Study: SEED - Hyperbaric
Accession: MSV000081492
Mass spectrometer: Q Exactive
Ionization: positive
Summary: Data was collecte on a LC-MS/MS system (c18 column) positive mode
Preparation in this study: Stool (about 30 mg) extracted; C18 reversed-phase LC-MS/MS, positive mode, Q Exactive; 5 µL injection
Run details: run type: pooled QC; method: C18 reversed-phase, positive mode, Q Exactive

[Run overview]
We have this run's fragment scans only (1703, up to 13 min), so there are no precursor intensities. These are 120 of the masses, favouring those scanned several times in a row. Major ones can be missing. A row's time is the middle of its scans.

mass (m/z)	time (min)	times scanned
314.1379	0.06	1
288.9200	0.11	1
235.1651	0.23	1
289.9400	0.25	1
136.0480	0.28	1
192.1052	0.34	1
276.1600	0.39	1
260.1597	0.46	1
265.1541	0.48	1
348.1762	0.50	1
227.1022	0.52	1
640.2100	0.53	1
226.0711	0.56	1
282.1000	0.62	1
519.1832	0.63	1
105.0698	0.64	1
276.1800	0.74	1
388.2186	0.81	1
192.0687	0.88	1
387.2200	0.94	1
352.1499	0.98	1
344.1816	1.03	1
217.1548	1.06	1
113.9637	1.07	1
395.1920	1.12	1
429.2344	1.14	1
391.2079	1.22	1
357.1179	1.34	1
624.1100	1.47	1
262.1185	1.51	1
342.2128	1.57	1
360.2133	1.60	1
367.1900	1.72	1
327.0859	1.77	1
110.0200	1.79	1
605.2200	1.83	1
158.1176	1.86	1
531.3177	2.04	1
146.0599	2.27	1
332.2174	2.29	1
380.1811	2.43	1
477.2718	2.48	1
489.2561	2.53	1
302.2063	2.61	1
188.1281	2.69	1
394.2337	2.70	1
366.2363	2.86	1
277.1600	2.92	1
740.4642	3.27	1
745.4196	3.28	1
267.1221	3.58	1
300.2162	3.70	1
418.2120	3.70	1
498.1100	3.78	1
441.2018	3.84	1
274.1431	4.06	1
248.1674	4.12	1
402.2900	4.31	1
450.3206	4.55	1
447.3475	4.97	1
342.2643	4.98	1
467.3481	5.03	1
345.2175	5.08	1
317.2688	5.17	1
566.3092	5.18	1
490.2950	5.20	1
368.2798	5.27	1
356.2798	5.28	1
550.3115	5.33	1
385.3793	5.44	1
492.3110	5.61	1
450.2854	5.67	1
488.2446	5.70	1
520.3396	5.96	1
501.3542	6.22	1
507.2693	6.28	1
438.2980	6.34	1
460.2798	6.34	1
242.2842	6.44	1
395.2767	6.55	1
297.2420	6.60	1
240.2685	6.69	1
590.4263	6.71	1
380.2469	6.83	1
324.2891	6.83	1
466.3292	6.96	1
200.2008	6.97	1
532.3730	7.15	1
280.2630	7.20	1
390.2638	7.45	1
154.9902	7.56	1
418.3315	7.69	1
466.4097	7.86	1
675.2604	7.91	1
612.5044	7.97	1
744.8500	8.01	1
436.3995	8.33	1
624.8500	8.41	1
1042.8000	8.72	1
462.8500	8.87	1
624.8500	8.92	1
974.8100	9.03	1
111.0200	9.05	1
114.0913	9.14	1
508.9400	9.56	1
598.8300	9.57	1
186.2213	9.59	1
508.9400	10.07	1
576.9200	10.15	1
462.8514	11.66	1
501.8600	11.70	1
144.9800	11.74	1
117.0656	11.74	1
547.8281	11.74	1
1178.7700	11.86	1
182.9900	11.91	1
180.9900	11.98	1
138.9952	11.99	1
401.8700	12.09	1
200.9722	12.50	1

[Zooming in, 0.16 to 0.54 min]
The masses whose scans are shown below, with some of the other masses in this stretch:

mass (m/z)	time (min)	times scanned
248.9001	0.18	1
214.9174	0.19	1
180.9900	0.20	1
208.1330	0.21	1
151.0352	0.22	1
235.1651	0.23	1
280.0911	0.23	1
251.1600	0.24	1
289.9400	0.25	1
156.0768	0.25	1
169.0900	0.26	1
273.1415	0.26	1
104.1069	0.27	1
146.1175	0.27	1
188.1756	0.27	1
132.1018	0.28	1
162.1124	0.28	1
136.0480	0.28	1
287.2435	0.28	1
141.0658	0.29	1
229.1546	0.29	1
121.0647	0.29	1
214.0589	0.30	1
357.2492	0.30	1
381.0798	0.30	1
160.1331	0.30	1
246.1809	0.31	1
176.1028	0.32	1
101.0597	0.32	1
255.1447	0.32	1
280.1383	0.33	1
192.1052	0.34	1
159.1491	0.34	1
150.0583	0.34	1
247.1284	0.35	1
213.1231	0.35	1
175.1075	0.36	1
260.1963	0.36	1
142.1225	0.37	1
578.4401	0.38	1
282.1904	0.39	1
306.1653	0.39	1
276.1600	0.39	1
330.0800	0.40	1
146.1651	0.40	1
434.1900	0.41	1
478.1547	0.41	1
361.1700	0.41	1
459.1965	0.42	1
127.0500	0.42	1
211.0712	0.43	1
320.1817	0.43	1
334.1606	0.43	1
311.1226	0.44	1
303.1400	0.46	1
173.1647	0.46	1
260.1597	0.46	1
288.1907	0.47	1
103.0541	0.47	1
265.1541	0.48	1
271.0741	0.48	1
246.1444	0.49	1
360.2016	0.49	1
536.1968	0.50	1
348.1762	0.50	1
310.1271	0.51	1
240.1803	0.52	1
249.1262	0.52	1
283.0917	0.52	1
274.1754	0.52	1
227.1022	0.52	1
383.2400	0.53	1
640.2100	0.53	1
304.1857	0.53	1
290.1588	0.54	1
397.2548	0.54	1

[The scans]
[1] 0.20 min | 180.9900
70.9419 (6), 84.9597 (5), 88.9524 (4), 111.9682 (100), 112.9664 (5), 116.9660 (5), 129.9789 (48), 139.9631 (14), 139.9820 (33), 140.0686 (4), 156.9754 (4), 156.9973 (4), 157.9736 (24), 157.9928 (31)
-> Reads as inorganic or metal-containing ion. Confidence 0.80.

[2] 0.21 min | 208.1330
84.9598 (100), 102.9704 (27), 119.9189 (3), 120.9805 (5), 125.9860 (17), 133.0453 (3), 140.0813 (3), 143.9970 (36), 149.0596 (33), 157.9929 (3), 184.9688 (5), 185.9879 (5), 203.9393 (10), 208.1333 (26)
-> Ion formula probably C12H18NO2+. Some main peaks are unassigned, so the spectrum may be mixed.

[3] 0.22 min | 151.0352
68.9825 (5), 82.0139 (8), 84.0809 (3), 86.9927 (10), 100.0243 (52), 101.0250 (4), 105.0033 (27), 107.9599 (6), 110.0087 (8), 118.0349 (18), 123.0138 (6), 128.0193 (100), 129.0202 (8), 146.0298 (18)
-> Likely magnesium adduct ion: MgC5H7N2O2+. Confidence 0.79.

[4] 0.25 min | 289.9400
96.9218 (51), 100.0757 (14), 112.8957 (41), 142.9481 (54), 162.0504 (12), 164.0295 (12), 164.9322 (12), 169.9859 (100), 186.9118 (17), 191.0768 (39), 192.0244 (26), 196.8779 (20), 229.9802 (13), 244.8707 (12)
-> No formula scored well. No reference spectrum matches.

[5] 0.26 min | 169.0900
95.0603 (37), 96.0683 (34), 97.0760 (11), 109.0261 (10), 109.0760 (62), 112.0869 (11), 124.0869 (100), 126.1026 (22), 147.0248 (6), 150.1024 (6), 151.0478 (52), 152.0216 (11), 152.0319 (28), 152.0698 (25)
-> No formula scored well. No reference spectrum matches.

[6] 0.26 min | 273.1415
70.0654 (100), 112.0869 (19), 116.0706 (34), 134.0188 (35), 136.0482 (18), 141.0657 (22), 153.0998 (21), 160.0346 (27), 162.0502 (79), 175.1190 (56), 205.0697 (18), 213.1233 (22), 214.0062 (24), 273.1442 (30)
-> Ion formula probably C10H22N2NaO5+. This ion alone may not settle the call. Confidence 0.63.
Peak formulas, by exact mass:
70.0654: C4H8N+
116.0706: C5H10NO2+
141.0657: C6H9N2O2+
153.0998: C6H14N2NaO+
213.1233: C10H17N2O3+
273.1442: precursor

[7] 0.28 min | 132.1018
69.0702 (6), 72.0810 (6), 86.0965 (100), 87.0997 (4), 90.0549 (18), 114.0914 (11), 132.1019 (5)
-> [M+H]+ of C6H13NO2; a weak lead is Leucine, CC(C)CC(N)C(=O)O or something close to it. Confidence 0.54. Class: Carboxylic acids and derivatives.
Peak formulas, by exact mass:
69.0702: C5H9+
72.0810: C4H10N+
86.0965: C5H12N+
90.0549: C3H8NO2+
114.0914: C6H12NO+
132.1019: precursor

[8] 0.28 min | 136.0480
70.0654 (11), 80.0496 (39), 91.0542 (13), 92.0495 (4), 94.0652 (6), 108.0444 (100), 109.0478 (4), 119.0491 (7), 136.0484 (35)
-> Ion formula probably C4H7N3NaO+. Possibly formed in the source. Some main peaks are unassigned, so the spectrum may be mixed.

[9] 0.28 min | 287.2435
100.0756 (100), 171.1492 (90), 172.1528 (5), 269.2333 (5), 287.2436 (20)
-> Likely N1,N12-Diacetylspermine, CC(=O)NCCCNCCCCNCCCNC(C)=O (C14H30N4O2, [M+H]+). Confidence 0.73. Class: Carboximidic acids and derivatives.
Peak formulas, by exact mass:
100.0756: C5H10NO+ (*CCCNC(C)=O)
171.1492: C9H19N2O+ (*CCCCNCCCNC(C)=O)
269.2333: C14H29N4O+
287.2436: precursor
Candidates for C14H30N4O2 [M+H]+, with the chance of each:
73% N1,N12-Diacetylspermine, CC(=O)NCCCNCCCCNCCCNC(C)=O
27% none of these

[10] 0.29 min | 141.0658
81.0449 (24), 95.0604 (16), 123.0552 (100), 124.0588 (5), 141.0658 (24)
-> Tentatively imidazole propionate, O=C(O)CCc1c[nH]cn1 (C6H8N2O2, [M+H]+). Confidence 0.53. Class: Azoles.
Peak formulas, by exact mass:
81.0449: C4H5N2+
95.0604: C5H7N2+
123.0552: C6H7N2O+
141.0658: precursor
Candidates for C6H8N2O2 [M+H]+, with the chance of each:
53% imidazole propionate, O=C(O)CCc1c[nH]cn1
5% 2-(1,2-dihydropyrazin-2-yl)acetic acid, O=C(O)CC1C=NC=CN1
42% none of these

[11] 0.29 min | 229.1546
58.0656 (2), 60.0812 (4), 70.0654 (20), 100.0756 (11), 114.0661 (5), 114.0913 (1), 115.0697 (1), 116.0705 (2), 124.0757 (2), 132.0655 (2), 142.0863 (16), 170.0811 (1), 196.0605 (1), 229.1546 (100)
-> Tentatively Tmap, CC(C(=O)N1CCCC1C(=O)[O-])[N+](C)(C)C (C11H21N2O3, [M]+). Confidence 0.67. Class: Carboxylic acids and derivatives.
Peak formulas, by exact mass:
58.0656: C3H8N+
60.0812: C3H10N+
70.0654: C4H8N+
100.0756: C5H10NO+
114.0913: C6H12NO+
116.0705: C5H10NO2+
124.0757: C7H10NO+
132.0655: C5H10NO3+
142.0863: C7H12NO2+
170.0811: C8H12NO3+
229.1546: precursor
Candidates for C11H20N2O3 [M]+, with the chance of each:
67% Tmap, CC(C(=O)N1CCCC1C(=O)[O-])[N+](C)(C)C
33% none of these

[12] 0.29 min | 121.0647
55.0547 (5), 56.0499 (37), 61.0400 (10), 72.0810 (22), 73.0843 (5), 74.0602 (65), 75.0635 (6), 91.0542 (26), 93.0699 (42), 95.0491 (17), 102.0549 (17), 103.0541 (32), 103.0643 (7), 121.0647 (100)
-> Ion formula C8H9O+; adduct and structure open.

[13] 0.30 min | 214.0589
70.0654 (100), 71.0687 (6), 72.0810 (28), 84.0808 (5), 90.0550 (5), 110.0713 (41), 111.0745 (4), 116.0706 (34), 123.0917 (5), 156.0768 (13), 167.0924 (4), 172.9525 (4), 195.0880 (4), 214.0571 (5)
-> Ion formula probably C6H13KN3O3+. Confidence 0.54. Class: Carboxylic acids and derivatives.
Peak formulas, by exact mass:
70.0654: C4H8N+
72.0810: C4H10N+
84.0808: C5H10N+
90.0550: C3H8NO2+
110.0713: C5H8N3+
116.0706: C5H10NO2+
156.0768: C6H10N3O2+
214.0571: precursor
Candidates for C6H13N3O3 [M+K]+, with the chance of each:
37% Citrulline, NC(=O)NCCCC(N)C(=O)O
63% none of these

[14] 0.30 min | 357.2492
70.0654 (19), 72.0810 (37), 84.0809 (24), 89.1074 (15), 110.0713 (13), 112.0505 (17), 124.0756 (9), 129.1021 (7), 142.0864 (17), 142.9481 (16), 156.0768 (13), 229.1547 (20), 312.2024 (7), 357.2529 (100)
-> Small ions: 156.0768 C6H10N3O2+, 142.0864 C7H12NO2+, 129.1021 C6H13N2O+, 124.0756 C7H10NO+, 112.0505 C4H6N3O+, 110.0713 C5H8N3+, 89.1074 C4H13N2+, 84.0809 C5H10N+, 72.0810 C4H10N+, 70.0654 C4H8N+. Possible markers: 110.0713 (histidine immonium), 84.0809 (lysine or pipecolate immonium), 70.0654 (proline immonium). Candidate ion formulas, none certain: C17H33N4O4+ 0.25. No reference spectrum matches.

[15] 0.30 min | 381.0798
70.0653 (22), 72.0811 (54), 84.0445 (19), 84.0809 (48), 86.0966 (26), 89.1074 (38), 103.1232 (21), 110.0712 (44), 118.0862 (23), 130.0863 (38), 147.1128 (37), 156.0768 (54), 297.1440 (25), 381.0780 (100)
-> Small ions: 156.0768 C6H10N3O2+, 147.1128 C6H15N2O2+, 130.0863 C6H12NO2+, 118.0862 C5H12NO2+, 110.0712 C5H8N3+, 103.1232 C5H15N2+, 89.1074 C4H13N2+, 86.0966 C5H12N+, 84.0809 C5H10N+, 84.0445 C4H6NO+, 72.0811 C4H10N+, 70.0653 C4H8N+. Possible markers: 110.0712 (histidine immonium), 86.0966 (leucine or isoleucine immonium), 84.0809 (lysine or pipecolate immonium). Candidate ion formulas, none certain: C14H17N6O3S2+ 0.13. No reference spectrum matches.

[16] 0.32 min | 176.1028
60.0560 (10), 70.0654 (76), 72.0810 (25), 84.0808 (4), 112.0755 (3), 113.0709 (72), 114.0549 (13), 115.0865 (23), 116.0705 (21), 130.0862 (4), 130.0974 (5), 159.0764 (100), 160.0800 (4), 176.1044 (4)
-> Citrulline, C6H13N3O3, [M+H]+, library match (level 2). SMILES NC(=O)NCCCC(N)C(=O)O. Compound class: Organic acids and derivatives > Carboxylic acids and derivatives.
Peak formulas, by exact mass:
70.0654: C4H8N+
113.0709: C5H9N2O+
114.0549: C5H8NO2+
115.0865: C5H11N2O+
116.0705: C5H10NO2+ (*CCCC(N)C(=O)O)
130.0974: C5H12N3O+
159.0764: C6H11N2O3+
176.1044: precursor

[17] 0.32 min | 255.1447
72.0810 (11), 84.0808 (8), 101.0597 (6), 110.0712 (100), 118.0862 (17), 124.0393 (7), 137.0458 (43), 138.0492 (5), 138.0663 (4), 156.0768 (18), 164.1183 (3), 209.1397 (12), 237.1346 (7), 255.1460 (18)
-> [M+H]+ of C11H18N4O3; a weak lead is histidyl-dl-valine, CC(C)C(NC(=O)C(N)Cc1cnc[nH]1)C(=O)O or something close to it. Confidence 0.57.
Peak formulas, by exact mass:
72.0810: C4H10N+
84.0808: C5H10N+
101.0597: C5H9O2+
110.0712: C5H8N3+
118.0862: C5H12NO2+
124.0393: C6H6NO2+
137.0458: C5H5N4O+
138.0663: C6H8N3O+
156.0768: C6H10N3O2+
209.1397: C10H17N4O+
237.1346: C11H17N4O2+
255.1460: precursor

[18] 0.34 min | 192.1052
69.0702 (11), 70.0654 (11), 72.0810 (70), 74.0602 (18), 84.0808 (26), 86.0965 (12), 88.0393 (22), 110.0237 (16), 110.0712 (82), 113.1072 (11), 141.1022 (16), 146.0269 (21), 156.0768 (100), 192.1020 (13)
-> Ion formula probably C8H18NO2S+. This spectrum alone may not be enough to confirm it.

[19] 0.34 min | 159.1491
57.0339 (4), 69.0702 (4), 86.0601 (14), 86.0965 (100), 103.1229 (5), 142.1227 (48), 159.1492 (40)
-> C8H18N2O, seen as [M+H]+. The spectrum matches C3:0 Cadaverine, CCC(=O)NCCCCCN (MSI level 2).
Peak formulas, by exact mass:
57.0339: C3H5O+
69.0702: C5H9+
86.0601: C4H8NO+ (*CNC(=O)CC)
86.0965: C5H12N+ (*CCCCCN)
103.1229: C5H15N2+ (*NCCCCCN)
142.1227: C8H16NO+
159.1492: precursor

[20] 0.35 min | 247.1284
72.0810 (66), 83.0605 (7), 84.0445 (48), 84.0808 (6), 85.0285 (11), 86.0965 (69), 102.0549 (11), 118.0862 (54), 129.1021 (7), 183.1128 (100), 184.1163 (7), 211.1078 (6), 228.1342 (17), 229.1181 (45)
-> [M+H]+ of C10H18N2O5; a weak lead is H-glu-val-oh, CC(C)C(NC(=O)C(N)CCC(=O)O)C(=O)O or something close to it. Confidence 0.64. Class: Carboxylic acids and derivatives.
Peak formulas, by exact mass:
72.0810: C4H10N+
83.0605: C4H7N2+
84.0445: C4H6NO+
84.0808: C5H10N+
85.0285: C4H5O2+
86.0965: C5H12N+
102.0549: C4H8NO2+
118.0862: C5H12NO2+
129.1021: C6H13N2O+
183.1128: C9H15N2O2+
211.1078: C10H15N2O3+
229.1181: C10H17N2O4+

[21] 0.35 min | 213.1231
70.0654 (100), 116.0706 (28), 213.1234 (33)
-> [M+H]+ of C10H16N2O3; probably Pro-Pro, O=C(O)C1CCCN1C(=O)C1CCCN1 or a near isomer. Confidence 0.74. Class: Carboxylic acids and derivatives.
Peak formulas, by exact mass:
70.0654: C4H8N+
116.0706: C5H10NO2+
213.1234: precursor

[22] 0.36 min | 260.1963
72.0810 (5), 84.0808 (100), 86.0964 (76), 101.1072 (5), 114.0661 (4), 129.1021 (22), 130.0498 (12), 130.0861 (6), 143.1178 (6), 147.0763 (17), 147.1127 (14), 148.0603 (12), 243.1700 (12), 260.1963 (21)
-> C12H26N3O3+; most likely C12H25N3O3 as [M+H]+. No structure assigned. Confidence 0.98. Class: Carboxylic acids and derivatives.
Peak formulas, by exact mass:
72.0810: C4H10N+
84.0808: C5H10N+
86.0964: C5H12N+
101.1072: C5H13N2+
129.1021: C6H13N2O+
130.0498: C5H8NO3+
130.0861: C6H12NO2+
143.1178: C7H15N2O+
147.0763: C5H11N2O3+
147.1127: C6H15N2O2+
243.1700: C12H23N2O3+
260.1963: precursor
Candidates for C12H25N3O3 [M+H]+, with the chance of each:
9% Lysyl-Isoleucine, CCC(C)C(NC(=O)C(N)CCCCN)C(=O)O
5% isoleucyl-lysine, CCC(C)C(N)C(=O)NC(CCCCN)C(=O)O
5% H-Lys-Leu-OH, CC(C)CC(NC(=O)C(N)CCCCN)C(=O)O
3% 6-amino-2-(2-aminohexanoylamino)hexanoic acid, CCCCC(N)C(=O)NC(CCCCN)C(=O)O
78% none of these

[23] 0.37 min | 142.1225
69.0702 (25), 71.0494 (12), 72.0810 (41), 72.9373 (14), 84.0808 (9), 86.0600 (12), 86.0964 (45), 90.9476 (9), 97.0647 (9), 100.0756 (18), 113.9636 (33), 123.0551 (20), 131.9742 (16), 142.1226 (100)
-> Elutes with scan 19, and the two masses fit one molecule, C8H18N2O, as [M+H]+ there and [M+H-NH3]+ here. That would make the ion C8H16NO+.
Peak formulas, by exact mass:
69.0702: C5H9+
71.0494: C4H7O+
72.0810: C4H10N+
84.0808: C5H10N+
86.0600: C4H8NO+
86.0964: C5H12N+
97.0647: C6H9O+
100.0756: C5H10NO+
142.1226: precursor

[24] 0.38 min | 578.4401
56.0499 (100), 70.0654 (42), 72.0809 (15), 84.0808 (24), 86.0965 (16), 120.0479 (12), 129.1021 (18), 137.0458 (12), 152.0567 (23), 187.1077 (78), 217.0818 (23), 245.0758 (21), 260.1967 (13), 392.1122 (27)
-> Small ions: 137.0458 C5H5N4O+, 86.0965 C5H12N+, 84.0808 C5H10N+, 72.0809 C4H10N+, 70.0654 C4H8N+, 56.0499 C3H6N+. Possible markers: 86.0965 (leucine or isoleucine immonium), 84.0808 (lysine or pipecolate immonium), 70.0654 (proline immonium). No formula scored well. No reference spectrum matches.

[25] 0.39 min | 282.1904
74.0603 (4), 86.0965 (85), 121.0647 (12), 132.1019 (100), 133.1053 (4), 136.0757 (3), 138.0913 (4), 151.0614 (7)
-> Small ions: 132.1019 C6H14NO2+, 121.0647 C8H9O+, 86.0965 C5H12N+. Possible markers: 86.0965 (leucine or isoleucine immonium). Candidate ion formulas, none certain: C12H28NO6+ 0.71. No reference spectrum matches.

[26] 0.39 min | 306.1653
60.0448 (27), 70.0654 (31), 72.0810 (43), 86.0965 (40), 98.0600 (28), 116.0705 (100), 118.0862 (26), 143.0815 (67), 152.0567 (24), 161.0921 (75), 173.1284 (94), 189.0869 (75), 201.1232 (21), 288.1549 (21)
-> [M+H]+ of C12H23N3O6; a weak lead is Ser-Thr-Val, CC(C)C(NC(=O)C(NC(=O)C(N)CO)C(C)O)C(=O)O or something close to it. Confidence 0.52.
Peak formulas, by exact mass:
60.0448: C2H6NO+
70.0654: C4H8N+
72.0810: C4H10N+
86.0965: C5H12N+
98.0600: C5H8NO+
116.0705: C5H10NO2+
118.0862: C5H12NO2+
143.0815: C6H11N2O2+
161.0921: C6H13N2O3+
173.1284: C8H17N2O2+
189.0869: C7H13N2O4+
201.1232: C9H17N2O3+
288.1549: C12H22N3O5+
Candidates for C12H23N3O6 [M+H]+, with the chance of each:
36% Ser-Thr-Val, CC(C)C(NC(=O)C(NC(=O)C(N)CO)C(C)O)C(=O)O
64% none of these

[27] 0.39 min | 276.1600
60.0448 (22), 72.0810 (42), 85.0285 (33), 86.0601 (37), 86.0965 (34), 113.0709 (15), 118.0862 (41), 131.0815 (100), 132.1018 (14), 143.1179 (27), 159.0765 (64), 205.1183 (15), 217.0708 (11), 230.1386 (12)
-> Small ions: 143.1179 C7H15N2O+, 118.0862 C5H12NO2+, 113.0709 C5H9N2O+, 86.0965 C5H12N+, 86.0601 C4H8NO+, 85.0285 C4H5O2+, 72.0810 C4H10N+, 60.0448 C2H6NO+. Possible markers: 86.0965 (leucine or isoleucine immonium). No formula scored well. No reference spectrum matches.

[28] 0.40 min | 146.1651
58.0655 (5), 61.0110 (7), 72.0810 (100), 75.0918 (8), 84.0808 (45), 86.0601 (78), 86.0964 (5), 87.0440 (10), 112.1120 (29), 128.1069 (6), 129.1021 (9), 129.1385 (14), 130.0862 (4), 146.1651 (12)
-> Likely spermidine, NCCCCNCCCN (C7H19N3, [M+H]+). Some main peaks are unassigned, so the spectrum may be mixed.

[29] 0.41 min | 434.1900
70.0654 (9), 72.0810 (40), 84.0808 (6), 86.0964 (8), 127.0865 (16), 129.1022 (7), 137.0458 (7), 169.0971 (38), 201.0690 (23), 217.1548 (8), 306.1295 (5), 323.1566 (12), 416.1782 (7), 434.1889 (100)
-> C17H32N5O4S2+; most likely C17H31N5O4S2 as [M+H]+. No structure assigned. Confidence 0.84. Class: Carboxylic acids and derivatives.
Peak formulas, by exact mass:
70.0654: C4H8N+
72.0810: C4H10N+
84.0808: C5H10N+
86.0964: C5H12N+
127.0865: C6H11N2O+
129.1022: C6H13N2O+
169.0971: C8H13N2O2+
217.1548: C10H21N2O3+
306.1295: C12H24N3O2S2+
323.1566: C12H27N4O2S2+
416.1782: C17H30N5O3S2+
434.1889: precursor

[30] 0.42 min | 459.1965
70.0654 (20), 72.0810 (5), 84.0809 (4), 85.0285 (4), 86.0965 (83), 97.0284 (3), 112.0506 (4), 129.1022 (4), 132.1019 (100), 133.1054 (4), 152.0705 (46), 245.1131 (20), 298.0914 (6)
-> Small ions: 152.0705 C8H10NO2+, 132.1019 C6H14NO2+, 86.0965 C5H12N+, 72.0810 C4H10N+, 70.0654 C4H8N+. Possible markers: 86.0965 (leucine or isoleucine immonium), 70.0654 (proline immonium). Candidate ion formulas, none certain: C20H31N2O10+ 0.45. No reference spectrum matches.

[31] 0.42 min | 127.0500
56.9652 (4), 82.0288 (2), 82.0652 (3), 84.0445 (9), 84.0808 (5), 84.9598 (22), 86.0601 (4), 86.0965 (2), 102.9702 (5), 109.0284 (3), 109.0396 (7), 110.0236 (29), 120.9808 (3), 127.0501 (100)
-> Likely Thymine, Cc1cnc(O)nc1O (C5H6N2O2, [M+H]+). Confidence 0.85.
Peak formulas, by exact mass:
82.0288: C4H4NO+
84.0445: C4H6NO+
109.0396: C5H5N2O+
110.0236: C5H4NO2+
127.0501: precursor
Candidates for C5H6N2O2 [M+H]+, with the chance of each:
85% Thymine, Cc1cnc(O)nc1O
15% none of these

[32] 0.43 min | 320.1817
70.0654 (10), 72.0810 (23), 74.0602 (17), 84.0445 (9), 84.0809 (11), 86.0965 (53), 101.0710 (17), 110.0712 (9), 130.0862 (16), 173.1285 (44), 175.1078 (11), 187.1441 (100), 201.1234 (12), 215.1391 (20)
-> [M+H]+ of C13H25N3O6; a weak lead is Leu-Ser-Thr, CC(C)CC(N)C(=O)NC(CO)C(=O)NC(C(=O)O)C(C)O or something close to it. Confidence 0.50. Class: Polypeptides.
Peak formulas, by exact mass:
70.0654: C4H8N+
72.0810: C4H10N+
74.0602: C3H8NO+
84.0445: C4H6NO+
84.0809: C5H10N+
86.0965: C5H12N+
101.0710: C4H9N2O+
110.0712: C5H8N3+
130.0862: C6H12NO2+
173.1285: C8H17N2O2+
175.1078: C7H15N2O3+
187.1441: C9H19N2O2+
201.1234: C9H17N2O3+
215.1391: C10H19N2O3+

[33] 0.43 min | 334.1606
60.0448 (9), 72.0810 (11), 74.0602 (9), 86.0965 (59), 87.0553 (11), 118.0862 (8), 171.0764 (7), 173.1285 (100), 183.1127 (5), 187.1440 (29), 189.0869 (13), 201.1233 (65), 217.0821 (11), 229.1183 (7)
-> C13H24N3O7+; most likely C13H23N3O7 as [M+H]+. No structure assigned. Confidence 0.98. Class: Polypeptides.
Peak formulas, by exact mass:
60.0448: C2H6NO+
72.0810: C4H10N+
74.0602: C3H8NO+
86.0965: C5H12N+
87.0553: C3H7N2O+
118.0862: C5H12NO2+
171.0764: C7H11N2O3+
173.1285: C8H17N2O2+
183.1127: C9H15N2O2+
187.1440: C9H19N2O2+
189.0869: C7H13N2O4+
201.1233: C9H17N2O3+
217.0821: C8H13N2O5+
229.1183: C10H17N2O4+
Candidates for C13H23N3O7 [M+H]+, with the chance of each:
11% Ser-Leu-Asp, CC(C)CC(NC(=O)C(N)CO)C(=O)NC(CC(=O)O)C(=O)O
3% Ser-Ile-Asp, CCC(C)C(NC(=O)C(N)CO)C(=O)NC(CC(=O)O)C(=O)O
86% none of these

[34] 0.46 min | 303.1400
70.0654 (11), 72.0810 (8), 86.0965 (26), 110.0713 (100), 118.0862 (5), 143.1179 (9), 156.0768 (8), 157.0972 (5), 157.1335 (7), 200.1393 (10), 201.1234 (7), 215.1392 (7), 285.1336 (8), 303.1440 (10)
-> Small ions: 156.0768 C6H10N3O2+, 110.0713 C5H8N3+, 86.0965 C5H12N+, 72.0810 C4H10N+, 70.0654 C4H8N+. Possible markers: 110.0713 (histidine immonium), 86.0965 (leucine or isoleucine immonium). No formula scored well. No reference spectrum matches.

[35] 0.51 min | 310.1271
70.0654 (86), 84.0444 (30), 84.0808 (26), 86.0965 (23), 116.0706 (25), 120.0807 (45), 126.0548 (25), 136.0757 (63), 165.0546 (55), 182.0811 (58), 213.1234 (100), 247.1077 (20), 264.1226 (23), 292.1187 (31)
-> Ion formula probably C15H20NO6+. Confidence 0.78.
Peak formulas, by exact mass:
70.0654: C4H8N+
84.0444: C4H6NO+
84.0808: C5H10N+
86.0965: C5H12N+
116.0706: C5H10NO2+
120.0807: C8H10N+
126.0548: C6H8NO2+
136.0757: C8H10NO+
165.0546: C9H9O3+
182.0811: C9H12NO3+
264.1226: C14H18NO4+
292.1187: C15H18NO5+

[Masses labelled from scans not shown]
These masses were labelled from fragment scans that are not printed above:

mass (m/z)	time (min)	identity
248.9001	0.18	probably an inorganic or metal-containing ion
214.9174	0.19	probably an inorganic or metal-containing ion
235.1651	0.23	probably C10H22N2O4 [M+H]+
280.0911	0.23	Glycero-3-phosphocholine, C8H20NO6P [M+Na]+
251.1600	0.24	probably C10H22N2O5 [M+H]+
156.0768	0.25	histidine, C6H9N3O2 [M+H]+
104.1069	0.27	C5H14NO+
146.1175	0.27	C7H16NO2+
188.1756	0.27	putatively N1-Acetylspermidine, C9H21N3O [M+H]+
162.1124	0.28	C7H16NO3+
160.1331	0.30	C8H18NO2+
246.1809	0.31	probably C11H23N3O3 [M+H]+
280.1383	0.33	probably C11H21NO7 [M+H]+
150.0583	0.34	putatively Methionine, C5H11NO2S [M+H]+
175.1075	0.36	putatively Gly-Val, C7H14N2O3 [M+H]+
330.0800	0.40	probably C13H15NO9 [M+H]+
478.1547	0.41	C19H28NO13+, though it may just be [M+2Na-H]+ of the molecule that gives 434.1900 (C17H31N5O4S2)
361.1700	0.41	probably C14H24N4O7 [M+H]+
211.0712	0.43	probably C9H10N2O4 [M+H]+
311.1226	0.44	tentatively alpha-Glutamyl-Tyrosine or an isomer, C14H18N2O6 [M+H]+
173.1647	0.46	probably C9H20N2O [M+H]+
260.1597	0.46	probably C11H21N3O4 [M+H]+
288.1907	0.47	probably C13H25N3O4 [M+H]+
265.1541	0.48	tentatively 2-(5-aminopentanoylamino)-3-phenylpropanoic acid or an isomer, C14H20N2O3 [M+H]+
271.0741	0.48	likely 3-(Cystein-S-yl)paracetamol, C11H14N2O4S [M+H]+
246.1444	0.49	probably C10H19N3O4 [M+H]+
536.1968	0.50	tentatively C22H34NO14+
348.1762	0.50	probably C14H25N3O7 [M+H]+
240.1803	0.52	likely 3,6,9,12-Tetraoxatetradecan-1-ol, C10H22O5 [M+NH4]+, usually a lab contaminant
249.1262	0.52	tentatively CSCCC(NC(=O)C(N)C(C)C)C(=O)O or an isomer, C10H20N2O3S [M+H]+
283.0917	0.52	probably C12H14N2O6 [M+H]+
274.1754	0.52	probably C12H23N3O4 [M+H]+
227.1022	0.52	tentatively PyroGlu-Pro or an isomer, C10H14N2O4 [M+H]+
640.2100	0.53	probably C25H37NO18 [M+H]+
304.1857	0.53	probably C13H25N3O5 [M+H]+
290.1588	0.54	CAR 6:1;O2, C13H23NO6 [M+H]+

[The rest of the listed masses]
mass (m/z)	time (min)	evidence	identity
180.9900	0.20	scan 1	probably an inorganic or metal-containing ion
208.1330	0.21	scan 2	tentatively C12H18NO2+ (the spectrum may be mixed)
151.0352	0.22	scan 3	probably a magnesium adduct ion
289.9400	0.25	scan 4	not assigned
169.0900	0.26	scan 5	not assigned
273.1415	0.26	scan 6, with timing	probably [M+Na]+ of the molecule that gives 251.1600 (C10H22N2O5)
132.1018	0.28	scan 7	tentatively Leucine or an isomer, C6H13NO2 [M+H]+
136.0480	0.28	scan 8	tentatively C4H7N3NaO+ (the spectrum may be mixed)
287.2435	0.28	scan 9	likely N1,N12-Diacetylspermine, C14H30N4O2 [M+H]+
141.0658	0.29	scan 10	tentatively imidazole propionate, C6H8N2O2 [M+H]+
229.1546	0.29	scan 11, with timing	tentatively Tmap, C11H21N2O3 [M]+, though it may just be [M+H-NH3]+ of the molecule that gives 246.1809 (C11H23N3O3)
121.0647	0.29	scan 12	probably C8H9O+
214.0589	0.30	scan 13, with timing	probably [M+K]+ of the molecule that gives 176.1028 (putatively Citrulline)
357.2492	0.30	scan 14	not assigned
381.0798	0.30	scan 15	not assigned
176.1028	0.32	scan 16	putatively Citrulline, C6H13N3O3 [M+H]+
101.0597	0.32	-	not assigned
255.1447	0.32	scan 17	tentatively histidyl-dl-valine or an isomer, C11H18N4O3 [M+H]+
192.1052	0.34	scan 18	tentatively C8H18NO2S+
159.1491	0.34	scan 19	putatively C3:0 Cadaverine, C8H18N2O [M+H]+
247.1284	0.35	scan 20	tentatively H-glu-val-oh or an isomer, C10H18N2O5 [M+H]+
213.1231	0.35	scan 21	likely Pro-Pro or an isomer, C10H16N2O3 [M+H]+
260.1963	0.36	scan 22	probably C12H25N3O3 [M+H]+
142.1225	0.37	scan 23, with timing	probably [M+H-NH3]+ of the molecule that gives 159.1491 (putatively C3:0 Cadaverine)
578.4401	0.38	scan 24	not assigned
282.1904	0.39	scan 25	not assigned
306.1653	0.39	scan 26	tentatively Ser-Thr-Val or an isomer, C12H23N3O6 [M+H]+
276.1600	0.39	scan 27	not assigned
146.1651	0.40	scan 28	likely spermidine, C7H19N3 [M+H]+ (the spectrum may be mixed)
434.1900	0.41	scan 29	probably C17H31N5O4S2 [M+H]+
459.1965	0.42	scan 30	not assigned
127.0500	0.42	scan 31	likely Thymine, C5H6N2O2 [M+H]+
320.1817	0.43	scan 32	tentatively Leu-Ser-Thr or an isomer, C13H25N3O6 [M+H]+
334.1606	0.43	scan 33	probably C13H23N3O7 [M+H]+
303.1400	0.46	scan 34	not assigned
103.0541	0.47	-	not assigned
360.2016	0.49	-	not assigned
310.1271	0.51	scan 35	tentatively C15H20NO6+
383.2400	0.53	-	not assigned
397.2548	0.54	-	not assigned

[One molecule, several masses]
- At 0.24 min, 2 masses probably come from one molecule, C10H22N2O5: 251.1600 [M+H]+ and 273.1415 [M+Na]+.
- At 0.32 min, 2 masses probably come from one molecule, putatively Citrulline (C6H13N3O3): 176.1028 [M+H]+ and 214.0589 [M+K]+.
- At 0.34 min, 2 masses probably come from one molecule, putatively C3:0 Cadaverine (C8H18N2O): 159.1491 [M+H]+ and 142.1225 [M+H-NH3]+.